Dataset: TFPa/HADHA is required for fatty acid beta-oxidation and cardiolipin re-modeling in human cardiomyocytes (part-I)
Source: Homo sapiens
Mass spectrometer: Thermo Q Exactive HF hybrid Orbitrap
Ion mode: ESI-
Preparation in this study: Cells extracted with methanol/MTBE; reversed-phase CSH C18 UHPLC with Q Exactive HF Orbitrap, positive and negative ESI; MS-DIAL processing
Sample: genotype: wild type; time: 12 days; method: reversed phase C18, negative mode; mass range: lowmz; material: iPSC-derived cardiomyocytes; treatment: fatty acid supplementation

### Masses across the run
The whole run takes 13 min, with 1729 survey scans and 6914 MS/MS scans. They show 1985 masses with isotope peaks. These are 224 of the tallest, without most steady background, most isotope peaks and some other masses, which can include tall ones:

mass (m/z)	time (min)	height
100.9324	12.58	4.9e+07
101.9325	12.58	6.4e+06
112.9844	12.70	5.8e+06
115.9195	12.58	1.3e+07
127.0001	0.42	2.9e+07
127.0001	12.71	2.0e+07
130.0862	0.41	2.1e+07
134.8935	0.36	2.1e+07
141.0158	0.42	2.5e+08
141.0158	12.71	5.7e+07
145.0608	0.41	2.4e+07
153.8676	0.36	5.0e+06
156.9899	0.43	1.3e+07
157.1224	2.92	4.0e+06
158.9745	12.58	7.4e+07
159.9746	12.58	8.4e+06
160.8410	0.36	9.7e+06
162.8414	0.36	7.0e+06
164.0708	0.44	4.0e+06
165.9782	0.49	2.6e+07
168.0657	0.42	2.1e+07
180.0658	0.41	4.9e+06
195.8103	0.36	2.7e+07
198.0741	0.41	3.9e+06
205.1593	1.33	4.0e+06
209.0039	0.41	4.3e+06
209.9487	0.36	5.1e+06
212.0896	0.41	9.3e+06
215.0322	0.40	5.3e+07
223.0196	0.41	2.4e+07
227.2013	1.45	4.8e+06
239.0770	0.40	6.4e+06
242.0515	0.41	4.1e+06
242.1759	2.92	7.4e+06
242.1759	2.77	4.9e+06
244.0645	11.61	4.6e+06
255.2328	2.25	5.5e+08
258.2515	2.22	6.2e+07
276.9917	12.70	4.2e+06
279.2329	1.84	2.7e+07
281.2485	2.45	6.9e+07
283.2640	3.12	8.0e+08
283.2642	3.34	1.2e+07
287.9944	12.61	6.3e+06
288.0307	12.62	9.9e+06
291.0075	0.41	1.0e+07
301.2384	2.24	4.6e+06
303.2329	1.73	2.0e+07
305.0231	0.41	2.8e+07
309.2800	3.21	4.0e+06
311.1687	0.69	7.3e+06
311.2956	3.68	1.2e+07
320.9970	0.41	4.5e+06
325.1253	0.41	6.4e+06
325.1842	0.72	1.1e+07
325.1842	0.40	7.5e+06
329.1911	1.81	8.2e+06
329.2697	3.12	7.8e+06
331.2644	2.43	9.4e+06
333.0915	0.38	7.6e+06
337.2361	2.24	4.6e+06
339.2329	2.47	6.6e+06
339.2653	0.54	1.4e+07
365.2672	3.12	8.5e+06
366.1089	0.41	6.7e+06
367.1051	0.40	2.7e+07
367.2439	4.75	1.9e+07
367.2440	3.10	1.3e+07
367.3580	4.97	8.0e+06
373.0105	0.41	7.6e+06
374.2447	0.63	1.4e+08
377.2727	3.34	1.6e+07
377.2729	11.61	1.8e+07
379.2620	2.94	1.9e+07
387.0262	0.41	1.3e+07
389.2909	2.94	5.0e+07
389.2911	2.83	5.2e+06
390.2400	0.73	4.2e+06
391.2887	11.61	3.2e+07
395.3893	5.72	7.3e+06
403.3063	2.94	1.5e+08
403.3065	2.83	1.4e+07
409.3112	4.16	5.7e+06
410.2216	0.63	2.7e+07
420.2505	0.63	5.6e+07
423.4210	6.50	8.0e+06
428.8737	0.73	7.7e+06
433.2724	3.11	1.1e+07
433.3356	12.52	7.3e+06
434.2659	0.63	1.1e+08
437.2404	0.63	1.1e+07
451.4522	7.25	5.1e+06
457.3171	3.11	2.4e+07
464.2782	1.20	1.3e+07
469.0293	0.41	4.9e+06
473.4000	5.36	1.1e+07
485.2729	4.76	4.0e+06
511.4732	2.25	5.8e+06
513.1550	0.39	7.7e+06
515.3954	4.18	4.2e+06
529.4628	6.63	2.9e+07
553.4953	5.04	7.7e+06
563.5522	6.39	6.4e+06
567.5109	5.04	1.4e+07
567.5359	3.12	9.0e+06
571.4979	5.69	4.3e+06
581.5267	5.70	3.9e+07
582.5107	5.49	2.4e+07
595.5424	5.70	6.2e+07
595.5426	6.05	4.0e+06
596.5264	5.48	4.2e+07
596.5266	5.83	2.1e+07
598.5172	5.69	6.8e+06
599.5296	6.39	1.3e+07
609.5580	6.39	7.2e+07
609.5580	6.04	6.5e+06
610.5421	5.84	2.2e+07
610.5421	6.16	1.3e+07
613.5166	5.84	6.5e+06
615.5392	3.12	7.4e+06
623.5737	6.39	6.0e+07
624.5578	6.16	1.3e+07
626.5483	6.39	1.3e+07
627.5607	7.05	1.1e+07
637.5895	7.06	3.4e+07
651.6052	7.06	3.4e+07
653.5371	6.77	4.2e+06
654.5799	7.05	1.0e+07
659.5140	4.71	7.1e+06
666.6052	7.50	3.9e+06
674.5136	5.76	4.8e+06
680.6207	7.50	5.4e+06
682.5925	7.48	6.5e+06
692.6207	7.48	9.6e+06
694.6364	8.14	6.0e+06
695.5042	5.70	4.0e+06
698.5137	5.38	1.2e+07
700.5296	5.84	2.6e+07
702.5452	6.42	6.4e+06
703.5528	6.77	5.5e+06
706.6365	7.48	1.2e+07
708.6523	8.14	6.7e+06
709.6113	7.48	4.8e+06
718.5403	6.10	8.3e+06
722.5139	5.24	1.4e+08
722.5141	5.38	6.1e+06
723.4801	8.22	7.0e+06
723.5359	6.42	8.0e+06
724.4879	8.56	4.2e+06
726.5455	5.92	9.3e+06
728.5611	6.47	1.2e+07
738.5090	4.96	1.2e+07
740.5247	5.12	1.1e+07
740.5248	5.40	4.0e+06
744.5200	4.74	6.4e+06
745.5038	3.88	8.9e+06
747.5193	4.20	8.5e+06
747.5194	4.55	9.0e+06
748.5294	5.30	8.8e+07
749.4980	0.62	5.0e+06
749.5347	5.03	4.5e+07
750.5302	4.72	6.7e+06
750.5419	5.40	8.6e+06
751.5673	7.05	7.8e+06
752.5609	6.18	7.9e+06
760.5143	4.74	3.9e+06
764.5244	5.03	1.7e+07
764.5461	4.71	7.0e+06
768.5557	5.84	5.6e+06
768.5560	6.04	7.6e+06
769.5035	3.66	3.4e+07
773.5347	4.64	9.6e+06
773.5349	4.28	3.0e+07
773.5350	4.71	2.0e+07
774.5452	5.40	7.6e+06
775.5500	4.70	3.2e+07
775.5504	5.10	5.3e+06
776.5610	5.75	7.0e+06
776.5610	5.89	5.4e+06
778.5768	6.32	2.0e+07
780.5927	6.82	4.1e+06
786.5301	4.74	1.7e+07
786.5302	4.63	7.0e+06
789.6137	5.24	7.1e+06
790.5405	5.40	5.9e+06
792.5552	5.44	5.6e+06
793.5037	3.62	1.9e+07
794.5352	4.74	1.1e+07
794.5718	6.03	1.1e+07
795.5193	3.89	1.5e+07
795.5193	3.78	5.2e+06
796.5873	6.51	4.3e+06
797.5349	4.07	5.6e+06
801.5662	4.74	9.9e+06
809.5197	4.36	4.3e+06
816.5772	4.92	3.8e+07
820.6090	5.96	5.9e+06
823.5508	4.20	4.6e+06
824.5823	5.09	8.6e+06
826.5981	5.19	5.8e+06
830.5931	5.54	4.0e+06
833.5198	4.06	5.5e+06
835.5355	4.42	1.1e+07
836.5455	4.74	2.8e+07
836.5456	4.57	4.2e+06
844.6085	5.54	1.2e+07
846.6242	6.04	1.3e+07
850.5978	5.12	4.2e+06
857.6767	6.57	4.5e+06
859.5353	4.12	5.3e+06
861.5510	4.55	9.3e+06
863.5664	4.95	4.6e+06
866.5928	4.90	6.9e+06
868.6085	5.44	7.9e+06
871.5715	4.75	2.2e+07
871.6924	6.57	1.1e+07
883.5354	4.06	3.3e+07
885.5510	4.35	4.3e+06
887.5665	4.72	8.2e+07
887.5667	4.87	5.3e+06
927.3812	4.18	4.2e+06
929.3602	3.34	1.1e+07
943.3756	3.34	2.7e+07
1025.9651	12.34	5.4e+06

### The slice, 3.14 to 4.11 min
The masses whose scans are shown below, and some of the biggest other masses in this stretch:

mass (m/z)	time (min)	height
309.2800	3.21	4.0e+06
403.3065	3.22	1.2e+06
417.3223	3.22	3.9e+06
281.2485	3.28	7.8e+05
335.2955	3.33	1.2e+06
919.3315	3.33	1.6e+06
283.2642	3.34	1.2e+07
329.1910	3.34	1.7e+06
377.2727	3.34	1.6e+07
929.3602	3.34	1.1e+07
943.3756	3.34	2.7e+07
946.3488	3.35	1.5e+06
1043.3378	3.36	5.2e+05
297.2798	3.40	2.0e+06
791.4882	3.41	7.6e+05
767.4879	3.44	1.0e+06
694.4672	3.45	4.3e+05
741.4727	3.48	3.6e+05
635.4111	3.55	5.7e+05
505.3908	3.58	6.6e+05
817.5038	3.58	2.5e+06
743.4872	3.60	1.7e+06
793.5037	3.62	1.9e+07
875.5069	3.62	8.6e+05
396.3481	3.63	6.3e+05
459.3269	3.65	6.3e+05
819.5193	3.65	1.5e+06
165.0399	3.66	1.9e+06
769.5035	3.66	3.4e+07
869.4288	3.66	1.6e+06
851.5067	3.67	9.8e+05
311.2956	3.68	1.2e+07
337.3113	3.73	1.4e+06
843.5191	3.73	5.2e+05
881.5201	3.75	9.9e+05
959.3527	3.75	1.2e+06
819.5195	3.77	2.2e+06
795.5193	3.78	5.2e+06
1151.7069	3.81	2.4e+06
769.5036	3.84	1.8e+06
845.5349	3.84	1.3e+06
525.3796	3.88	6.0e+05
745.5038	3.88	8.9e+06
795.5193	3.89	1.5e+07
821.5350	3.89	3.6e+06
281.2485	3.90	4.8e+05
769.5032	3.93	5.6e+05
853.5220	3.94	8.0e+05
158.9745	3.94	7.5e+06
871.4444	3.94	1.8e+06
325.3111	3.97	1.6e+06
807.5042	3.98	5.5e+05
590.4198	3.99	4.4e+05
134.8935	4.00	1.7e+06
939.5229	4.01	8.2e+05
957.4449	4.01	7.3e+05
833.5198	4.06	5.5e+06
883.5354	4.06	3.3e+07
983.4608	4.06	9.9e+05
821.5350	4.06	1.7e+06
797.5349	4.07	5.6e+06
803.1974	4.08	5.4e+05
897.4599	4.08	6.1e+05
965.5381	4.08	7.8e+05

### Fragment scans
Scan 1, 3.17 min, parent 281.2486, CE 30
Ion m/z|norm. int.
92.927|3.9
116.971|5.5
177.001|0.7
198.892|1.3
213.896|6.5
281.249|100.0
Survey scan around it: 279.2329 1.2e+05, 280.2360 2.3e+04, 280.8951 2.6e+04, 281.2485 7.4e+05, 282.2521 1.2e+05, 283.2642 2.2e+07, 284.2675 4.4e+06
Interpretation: Reads as inorganic or metal-containing ion. (p = 0.80)

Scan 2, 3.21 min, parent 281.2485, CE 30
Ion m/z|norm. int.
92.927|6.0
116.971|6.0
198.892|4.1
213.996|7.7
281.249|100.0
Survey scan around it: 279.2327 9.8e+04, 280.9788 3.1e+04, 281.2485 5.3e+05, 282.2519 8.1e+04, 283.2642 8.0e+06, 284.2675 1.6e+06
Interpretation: Reads as inorganic or metal-containing ion. A better scan would help confirm this. (p = 0.78)

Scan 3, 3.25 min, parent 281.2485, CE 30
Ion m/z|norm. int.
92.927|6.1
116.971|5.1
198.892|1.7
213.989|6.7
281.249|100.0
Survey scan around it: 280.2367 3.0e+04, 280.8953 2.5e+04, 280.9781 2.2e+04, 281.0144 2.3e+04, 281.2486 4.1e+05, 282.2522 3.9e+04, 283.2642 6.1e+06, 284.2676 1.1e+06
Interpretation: Reads as inorganic or metal-containing ion. (p = 0.80)

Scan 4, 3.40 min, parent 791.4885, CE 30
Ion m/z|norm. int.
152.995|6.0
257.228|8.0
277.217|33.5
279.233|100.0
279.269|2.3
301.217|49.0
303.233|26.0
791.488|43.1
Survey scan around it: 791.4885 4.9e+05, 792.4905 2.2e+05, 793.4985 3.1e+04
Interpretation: Lipid: PG 38:7 (C44H73O10P, [M-H]-).
Annotated peaks: m/z 152.995 C3H6O5P-; m/z 257.228 C19H29-; m/z 277.217 C18H29O2-; m/z 279.233 C18H31O2-; m/z 301.217 C20H29O2-; m/z 303.233 C20H31O2-; m/z 791.488 precursor

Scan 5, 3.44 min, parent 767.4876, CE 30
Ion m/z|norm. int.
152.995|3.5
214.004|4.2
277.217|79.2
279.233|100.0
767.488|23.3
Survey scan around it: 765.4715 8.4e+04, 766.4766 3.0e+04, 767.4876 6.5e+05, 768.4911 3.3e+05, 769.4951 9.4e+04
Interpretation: Level 3: PG 18:2_18:3 | C42H73O10P | [M-H]-.
Annotated peaks: m/z 277.217 C18H29O2-; m/z 279.233 C18H31O2-; m/z 767.488 precursor

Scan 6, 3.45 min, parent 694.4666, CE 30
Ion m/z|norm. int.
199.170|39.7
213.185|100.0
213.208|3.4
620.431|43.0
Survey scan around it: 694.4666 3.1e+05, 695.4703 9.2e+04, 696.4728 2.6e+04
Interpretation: Level 3: PC 12:0_13:0 | C33H66NO8P | [M+CH3COO]-.
Annotated peaks: m/z 199.170 C12H23O2-; m/z 213.185 C13H25O2-; m/z 620.431 C32H63NO8P- loss of C3H6O2

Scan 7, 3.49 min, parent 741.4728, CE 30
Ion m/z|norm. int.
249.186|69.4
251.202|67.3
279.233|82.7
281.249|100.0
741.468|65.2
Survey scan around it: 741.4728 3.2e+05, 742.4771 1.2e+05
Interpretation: Ion C40H70O10P-, likely [M-H]- of C40H71O10P; structure open. (p = 0.99). Likely class: Glycerophospholipids.
Annotated peaks: m/z 249.186 C16H25O2-; m/z 251.202 C16H27O2-; m/z 279.233 C18H31O2-; m/z 281.249 C18H33O2-; m/z 741.468 precursor

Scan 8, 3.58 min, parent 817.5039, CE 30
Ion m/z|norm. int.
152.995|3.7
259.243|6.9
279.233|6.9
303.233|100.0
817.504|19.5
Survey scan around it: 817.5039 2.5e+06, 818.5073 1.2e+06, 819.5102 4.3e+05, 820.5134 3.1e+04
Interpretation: [M-H]- of PG 20:4_20:4, C46H75O10P (rule-based lipid annotation). Chain lengths come from the fragments; sn-positions and double-bond positions are open.
Annotated peaks: m/z 259.243 C19H31-; m/z 279.233 C18H31O2-; m/z 303.233 C20H31O2-; m/z 817.504 precursor

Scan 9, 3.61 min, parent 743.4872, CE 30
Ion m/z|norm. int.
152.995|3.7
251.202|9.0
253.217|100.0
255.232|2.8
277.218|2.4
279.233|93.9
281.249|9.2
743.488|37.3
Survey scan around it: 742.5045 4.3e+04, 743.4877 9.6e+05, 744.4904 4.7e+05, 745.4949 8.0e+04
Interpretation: The fragments point to phosphatidylglycerol (or its isomer BMP): PG 16:1_18:2, C40H73O10P, [M-H]-.
Annotated peaks: m/z 251.202 C16H27O2-; m/z 253.217 C16H29O2-; m/z 279.233 C18H31O2-; m/z 281.249 C18H33O2-; m/z 743.488 precursor

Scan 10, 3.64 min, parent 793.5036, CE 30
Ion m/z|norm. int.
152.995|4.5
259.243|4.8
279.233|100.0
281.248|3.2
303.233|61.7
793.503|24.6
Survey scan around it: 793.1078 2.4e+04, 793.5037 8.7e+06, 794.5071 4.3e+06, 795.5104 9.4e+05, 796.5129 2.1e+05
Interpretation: Lipid: PG 18:2_20:4 (C44H75O10P, [M-H]-).
Annotated peaks: m/z 152.995 C3H6O5P-; m/z 259.243 C19H31-; m/z 279.233 C18H31O2-; m/z 303.233 C20H31O2-; m/z 793.503 precursor

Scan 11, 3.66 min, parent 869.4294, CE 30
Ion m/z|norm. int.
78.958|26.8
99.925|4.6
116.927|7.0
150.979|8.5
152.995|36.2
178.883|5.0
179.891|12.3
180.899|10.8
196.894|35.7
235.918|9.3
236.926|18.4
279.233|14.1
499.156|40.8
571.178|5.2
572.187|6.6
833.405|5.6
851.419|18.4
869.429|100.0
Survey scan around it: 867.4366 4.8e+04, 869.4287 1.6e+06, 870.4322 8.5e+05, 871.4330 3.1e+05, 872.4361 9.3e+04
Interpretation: Losses from the precursor: H2O to 851.419, 2 H2O to 833.405.

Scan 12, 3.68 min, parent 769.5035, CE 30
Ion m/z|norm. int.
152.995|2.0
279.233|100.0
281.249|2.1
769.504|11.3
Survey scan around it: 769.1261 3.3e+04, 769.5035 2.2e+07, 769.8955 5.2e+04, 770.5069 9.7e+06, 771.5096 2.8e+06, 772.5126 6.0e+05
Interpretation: Fragments are those of a phosphatidylglycerol (or its isomer BMP). Mass fits PG 18:2_18:2, C42H75O10P, as [M-H]-.
Annotated peaks: m/z 279.233 C18H31O2-; m/z 769.504 precursor

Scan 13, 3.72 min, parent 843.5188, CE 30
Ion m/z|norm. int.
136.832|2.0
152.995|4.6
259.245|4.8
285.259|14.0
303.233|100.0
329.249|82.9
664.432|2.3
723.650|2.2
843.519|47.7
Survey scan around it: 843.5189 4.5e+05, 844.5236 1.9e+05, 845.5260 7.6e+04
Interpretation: Level 3: PG 20:4_22:5 | C48H77O10P | [M-H]-.
Annotated peaks: m/z 285.259 C21H33-; m/z 303.233 C20H31O2-; m/z 329.249 C22H33O2-; m/z 843.519 precursor

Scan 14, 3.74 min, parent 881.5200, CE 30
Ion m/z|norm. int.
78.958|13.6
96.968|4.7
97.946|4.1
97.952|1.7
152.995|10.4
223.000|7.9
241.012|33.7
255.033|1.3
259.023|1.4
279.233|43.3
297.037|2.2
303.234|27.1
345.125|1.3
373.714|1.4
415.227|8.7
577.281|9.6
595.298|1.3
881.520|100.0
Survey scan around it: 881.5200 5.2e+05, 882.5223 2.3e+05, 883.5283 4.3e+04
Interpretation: [M-H]- of PI 18:2_20:4, C47H79O13P (rule-based lipid annotation).
Annotated peaks: m/z 152.995 C3H6O5P-; m/z 241.012 C6H10O8P-; m/z 279.233 C18H31O2-; m/z 297.037 C9H14O9P-; m/z 303.234 C20H31O2-; m/z 415.227 C28H31O3-; m/z 881.520 precursor

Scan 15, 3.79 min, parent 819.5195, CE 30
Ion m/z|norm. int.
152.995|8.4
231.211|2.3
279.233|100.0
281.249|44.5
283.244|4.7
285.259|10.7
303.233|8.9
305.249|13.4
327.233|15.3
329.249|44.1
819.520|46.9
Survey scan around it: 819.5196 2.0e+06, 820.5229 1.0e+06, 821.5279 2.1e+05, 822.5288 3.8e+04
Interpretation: PG 40:7, C46H77O10P, [M-H]-; phosphatidylglycerol (or its isomer BMP) by its class-specific fragments.
Annotated peaks: m/z 152.995 C3H6O5P-; m/z 279.233 C18H31O2-; m/z 281.249 C18H33O2-; m/z 283.244 C21H31-; m/z 285.259 C21H33-; m/z 303.233 C20H31O2-; m/z 305.249 C20H33O2-; m/z 327.233 C22H31O2-; m/z 329.249 C22H33O2-; m/z 819.520 precursor

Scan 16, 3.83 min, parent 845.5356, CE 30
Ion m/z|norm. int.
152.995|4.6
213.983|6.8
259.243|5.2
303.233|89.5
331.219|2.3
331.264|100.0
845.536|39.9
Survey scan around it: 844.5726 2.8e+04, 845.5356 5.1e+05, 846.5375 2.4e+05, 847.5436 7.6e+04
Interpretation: Lipid: PG 20:4_22:4 (C48H79O10P, [M-H]-).
Annotated peaks: m/z 152.995 C3H6O5P-; m/z 259.243 C19H31-; m/z 303.233 C20H31O2-; m/z 331.264 C22H35O2-; m/z 845.536 precursor

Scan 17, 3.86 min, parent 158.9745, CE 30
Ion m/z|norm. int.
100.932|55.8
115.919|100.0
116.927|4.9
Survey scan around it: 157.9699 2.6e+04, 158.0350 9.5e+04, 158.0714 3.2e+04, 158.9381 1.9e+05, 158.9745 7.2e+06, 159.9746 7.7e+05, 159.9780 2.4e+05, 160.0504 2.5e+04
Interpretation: Reads as inorganic or metal-containing ion. (p = 0.80)

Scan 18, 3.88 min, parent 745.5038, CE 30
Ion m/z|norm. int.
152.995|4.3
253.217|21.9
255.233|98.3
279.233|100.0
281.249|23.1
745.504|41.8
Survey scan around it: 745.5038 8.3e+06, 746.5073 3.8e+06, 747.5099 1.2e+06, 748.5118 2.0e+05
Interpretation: Fragments are those of a phosphatidylglycerol (or its isomer BMP). Mass fits PG 16:0_18:2, C40H75O10P, as [M-H]-.
Annotated peaks: m/z 253.217 C16H29O2-; m/z 255.233 C16H31O2-; m/z 279.233 C18H31O2-; m/z 281.249 C18H33O2-; m/z 745.504 precursor

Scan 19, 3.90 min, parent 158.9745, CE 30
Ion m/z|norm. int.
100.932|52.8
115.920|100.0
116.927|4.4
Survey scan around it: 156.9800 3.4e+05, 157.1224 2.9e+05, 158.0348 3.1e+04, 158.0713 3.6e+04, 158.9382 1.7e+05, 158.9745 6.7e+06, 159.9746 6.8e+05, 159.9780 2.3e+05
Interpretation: Reads as inorganic or metal-containing ion. (p = 0.80)

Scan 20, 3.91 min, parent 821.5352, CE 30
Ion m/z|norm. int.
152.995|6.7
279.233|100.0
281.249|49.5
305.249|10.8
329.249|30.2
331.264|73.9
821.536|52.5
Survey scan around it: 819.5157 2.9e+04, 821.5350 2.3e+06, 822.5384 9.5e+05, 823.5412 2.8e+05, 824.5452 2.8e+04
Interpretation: Fragments are those of a phosphatidylglycerol (or its isomer BMP). Mass fits PG 40:6, C46H79O10P, as [M-H]-.
Annotated peaks: m/z 279.233 C18H31O2-; m/z 281.249 C18H33O2-; m/z 305.249 C20H33O2-; m/z 329.249 C22H33O2-; m/z 331.264 C22H35O2-; m/z 821.536 precursor

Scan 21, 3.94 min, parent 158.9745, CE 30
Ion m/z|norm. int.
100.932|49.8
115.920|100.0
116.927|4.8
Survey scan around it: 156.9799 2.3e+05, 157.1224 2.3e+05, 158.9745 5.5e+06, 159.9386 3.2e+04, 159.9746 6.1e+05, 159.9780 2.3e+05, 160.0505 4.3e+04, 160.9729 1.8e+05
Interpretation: Reads as inorganic or metal-containing ion. (p = 0.80)

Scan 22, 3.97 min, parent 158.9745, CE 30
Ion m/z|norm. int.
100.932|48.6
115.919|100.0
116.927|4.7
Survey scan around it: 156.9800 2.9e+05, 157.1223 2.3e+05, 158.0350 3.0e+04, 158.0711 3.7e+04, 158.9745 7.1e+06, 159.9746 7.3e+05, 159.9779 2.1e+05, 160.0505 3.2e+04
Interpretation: Reads as inorganic or metal-containing ion. (p = 0.80)

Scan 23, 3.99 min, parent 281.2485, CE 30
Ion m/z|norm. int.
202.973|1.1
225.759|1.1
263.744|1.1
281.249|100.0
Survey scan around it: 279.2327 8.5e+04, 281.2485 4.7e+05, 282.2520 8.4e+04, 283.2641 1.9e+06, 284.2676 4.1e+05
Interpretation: The ion is C18H33O2-. Possibly formed in the source.

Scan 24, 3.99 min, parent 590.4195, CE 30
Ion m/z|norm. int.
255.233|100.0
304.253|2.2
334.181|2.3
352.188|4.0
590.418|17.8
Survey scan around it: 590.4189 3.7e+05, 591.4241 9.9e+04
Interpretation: The ion is C31H61NO7P-. (p = 0.95). Likely class: Glycerophospholipids.
Annotated peaks: m/z 255.233 C16H31O2-; m/z 590.418 precursor

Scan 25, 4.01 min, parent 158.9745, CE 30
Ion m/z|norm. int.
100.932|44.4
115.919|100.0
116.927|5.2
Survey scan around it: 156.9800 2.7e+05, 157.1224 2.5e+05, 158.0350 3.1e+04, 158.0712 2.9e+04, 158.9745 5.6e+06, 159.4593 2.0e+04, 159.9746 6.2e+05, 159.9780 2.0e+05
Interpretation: Reads as inorganic or metal-containing ion. (p = 0.80)

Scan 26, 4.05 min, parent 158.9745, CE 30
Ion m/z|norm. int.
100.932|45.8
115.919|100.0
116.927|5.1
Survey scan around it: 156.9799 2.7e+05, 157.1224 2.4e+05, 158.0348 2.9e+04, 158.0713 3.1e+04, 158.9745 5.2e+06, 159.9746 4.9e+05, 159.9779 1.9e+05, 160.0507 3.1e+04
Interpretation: Reads as inorganic or metal-containing ion. (p = 0.80)

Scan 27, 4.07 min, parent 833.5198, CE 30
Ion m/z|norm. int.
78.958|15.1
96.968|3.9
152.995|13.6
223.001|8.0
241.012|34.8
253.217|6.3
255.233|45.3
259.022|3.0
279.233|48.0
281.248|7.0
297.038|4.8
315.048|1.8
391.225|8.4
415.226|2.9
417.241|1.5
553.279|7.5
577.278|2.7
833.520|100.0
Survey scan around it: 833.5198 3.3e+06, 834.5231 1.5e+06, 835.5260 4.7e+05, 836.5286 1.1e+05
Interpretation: phosphatidylinositol; PI 16:0_18:2; C43H79O13P; [M-H]-.
Annotated peaks: m/z 152.995 C3H6O5P-; m/z 223.001 C6H8O7P-; m/z 241.012 C6H10O8P-; m/z 253.217 C16H29O2-; m/z 255.233 C16H31O2-; m/z 259.022 C6H12O9P-; m/z 279.233 C18H31O2-; m/z 281.248 C18H33O2-; m/z 297.038 C9H14O9P-; m/z 391.225 C19H36O6P-; m/z 415.226 C21H36O6P-; m/z 553.279 C25H46O11P-; m/z 577.278 C27H46O11P-; m/z 833.520 precursor

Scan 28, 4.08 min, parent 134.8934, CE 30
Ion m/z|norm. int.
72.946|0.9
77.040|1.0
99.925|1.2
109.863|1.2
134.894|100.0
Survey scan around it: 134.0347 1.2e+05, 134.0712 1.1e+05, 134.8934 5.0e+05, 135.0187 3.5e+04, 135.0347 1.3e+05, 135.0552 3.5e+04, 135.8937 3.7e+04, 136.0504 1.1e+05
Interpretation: Reads as inorganic or metal-containing ion. (p = 0.65)

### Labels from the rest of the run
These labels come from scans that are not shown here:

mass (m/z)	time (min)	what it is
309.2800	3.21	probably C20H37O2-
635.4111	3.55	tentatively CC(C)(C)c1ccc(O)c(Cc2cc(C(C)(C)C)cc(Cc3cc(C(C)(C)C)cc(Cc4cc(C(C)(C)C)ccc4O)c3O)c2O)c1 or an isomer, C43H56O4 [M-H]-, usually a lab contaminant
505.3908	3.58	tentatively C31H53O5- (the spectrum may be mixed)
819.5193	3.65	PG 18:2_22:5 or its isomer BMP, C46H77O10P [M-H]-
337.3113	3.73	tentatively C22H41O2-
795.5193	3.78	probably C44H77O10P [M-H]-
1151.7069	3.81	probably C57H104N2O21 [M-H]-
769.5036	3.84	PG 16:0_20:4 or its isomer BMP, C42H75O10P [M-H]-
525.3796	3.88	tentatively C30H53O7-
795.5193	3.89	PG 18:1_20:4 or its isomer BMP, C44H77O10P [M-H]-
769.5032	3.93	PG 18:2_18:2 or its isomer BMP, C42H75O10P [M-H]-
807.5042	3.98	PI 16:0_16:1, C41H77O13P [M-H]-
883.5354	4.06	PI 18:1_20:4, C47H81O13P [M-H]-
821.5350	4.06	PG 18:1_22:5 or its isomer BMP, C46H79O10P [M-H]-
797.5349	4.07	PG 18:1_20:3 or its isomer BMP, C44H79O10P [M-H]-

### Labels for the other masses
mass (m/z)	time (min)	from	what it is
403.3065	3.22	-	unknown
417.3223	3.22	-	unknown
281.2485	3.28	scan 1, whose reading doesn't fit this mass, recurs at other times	unknown (perhaps background, or a peak's tail)
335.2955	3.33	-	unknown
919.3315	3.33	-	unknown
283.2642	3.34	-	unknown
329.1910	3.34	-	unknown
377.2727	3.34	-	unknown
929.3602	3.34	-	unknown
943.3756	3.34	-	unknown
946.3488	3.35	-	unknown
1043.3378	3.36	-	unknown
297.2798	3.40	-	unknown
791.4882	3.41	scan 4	PG 38:7 or its isomer BMP, C44H73O10P [M-H]-
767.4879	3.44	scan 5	PG 18:2_18:3 or its isomer BMP, C42H73O10P [M-H]-
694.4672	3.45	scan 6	PC 12:0_13:0, C33H66NO8P [M+CH3COO]-
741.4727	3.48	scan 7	probably C40H71O10P [M-H]-
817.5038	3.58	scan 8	PG 20:4_20:4 or its isomer BMP, C46H75O10P [M-H]-
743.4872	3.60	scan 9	PG 16:1_18:2 or its isomer BMP, C40H73O10P [M-H]-
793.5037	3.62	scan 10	PG 18:2_20:4 or its isomer BMP, C44H75O10P [M-H]-
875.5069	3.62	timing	probably [M-H+CH3COONa]- of the molecule that gives 793.5037 (PG 18:2_20:4 or its isomer BMP)
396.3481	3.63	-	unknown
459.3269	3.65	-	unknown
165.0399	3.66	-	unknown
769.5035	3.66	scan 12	PG 18:2_18:2 or its isomer BMP, C42H75O10P [M-H]-
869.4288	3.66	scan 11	unknown
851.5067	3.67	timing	probably [M-H+CH3COONa]- of the molecule that gives 769.5035 (PG 18:2_18:2 or its isomer BMP)
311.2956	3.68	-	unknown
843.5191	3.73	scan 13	PG 20:4_22:5 or its isomer BMP, C48H77O10P [M-H]-
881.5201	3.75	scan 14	PI 18:2_20:4, C47H79O13P [M-H]-
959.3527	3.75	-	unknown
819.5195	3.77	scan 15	PG 40:7 or its isomer BMP, C46H77O10P [M-H]-
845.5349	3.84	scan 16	PG 20:4_22:4 or its isomer BMP, C48H79O10P [M-H]-
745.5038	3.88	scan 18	PG 16:0_18:2 or its isomer BMP, C40H75O10P [M-H]-
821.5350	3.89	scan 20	PG 40:6 or its isomer BMP, C46H79O10P [M-H]-
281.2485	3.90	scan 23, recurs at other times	probably C18H33O2- (perhaps background, or a peak's tail)
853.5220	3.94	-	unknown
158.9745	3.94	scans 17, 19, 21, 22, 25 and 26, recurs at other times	probably an inorganic or metal-containing ion (perhaps background, or a peak's tail)
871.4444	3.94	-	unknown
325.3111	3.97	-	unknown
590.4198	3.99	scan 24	C31H61NO7P-
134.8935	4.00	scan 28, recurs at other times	probably an inorganic or metal-containing ion (perhaps background, or a peak's tail)
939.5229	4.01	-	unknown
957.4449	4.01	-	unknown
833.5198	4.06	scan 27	PI 16:0_18:2, C43H79O13P [M-H]-
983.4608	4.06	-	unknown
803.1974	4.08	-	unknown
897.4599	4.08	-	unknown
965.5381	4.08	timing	probably [M-H+CH3COONa]- of the molecule that gives 883.5354 (PI 18:1_20:4)

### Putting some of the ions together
- At 3.62 min, 2 masses probably come from one molecule, PG 18:2_20:4 or its isomer BMP (C44H75O10P): 793.5037 [M-H]- and 875.5069 [M-H+CH3COONa]-.
- At 3.66 min, 2 masses probably come from one molecule, PG 18:2_18:2 or its isomer BMP (C42H75O10P): 769.5035 [M-H]- and 851.5067 [M-H+CH3COONa]-.
- At 4.06 min, 2 masses probably come from one molecule, PI 18:1_20:4 (C47H81O13P): 883.5354 [M-H]- and 965.5381 [M-H+CH3COONa]-.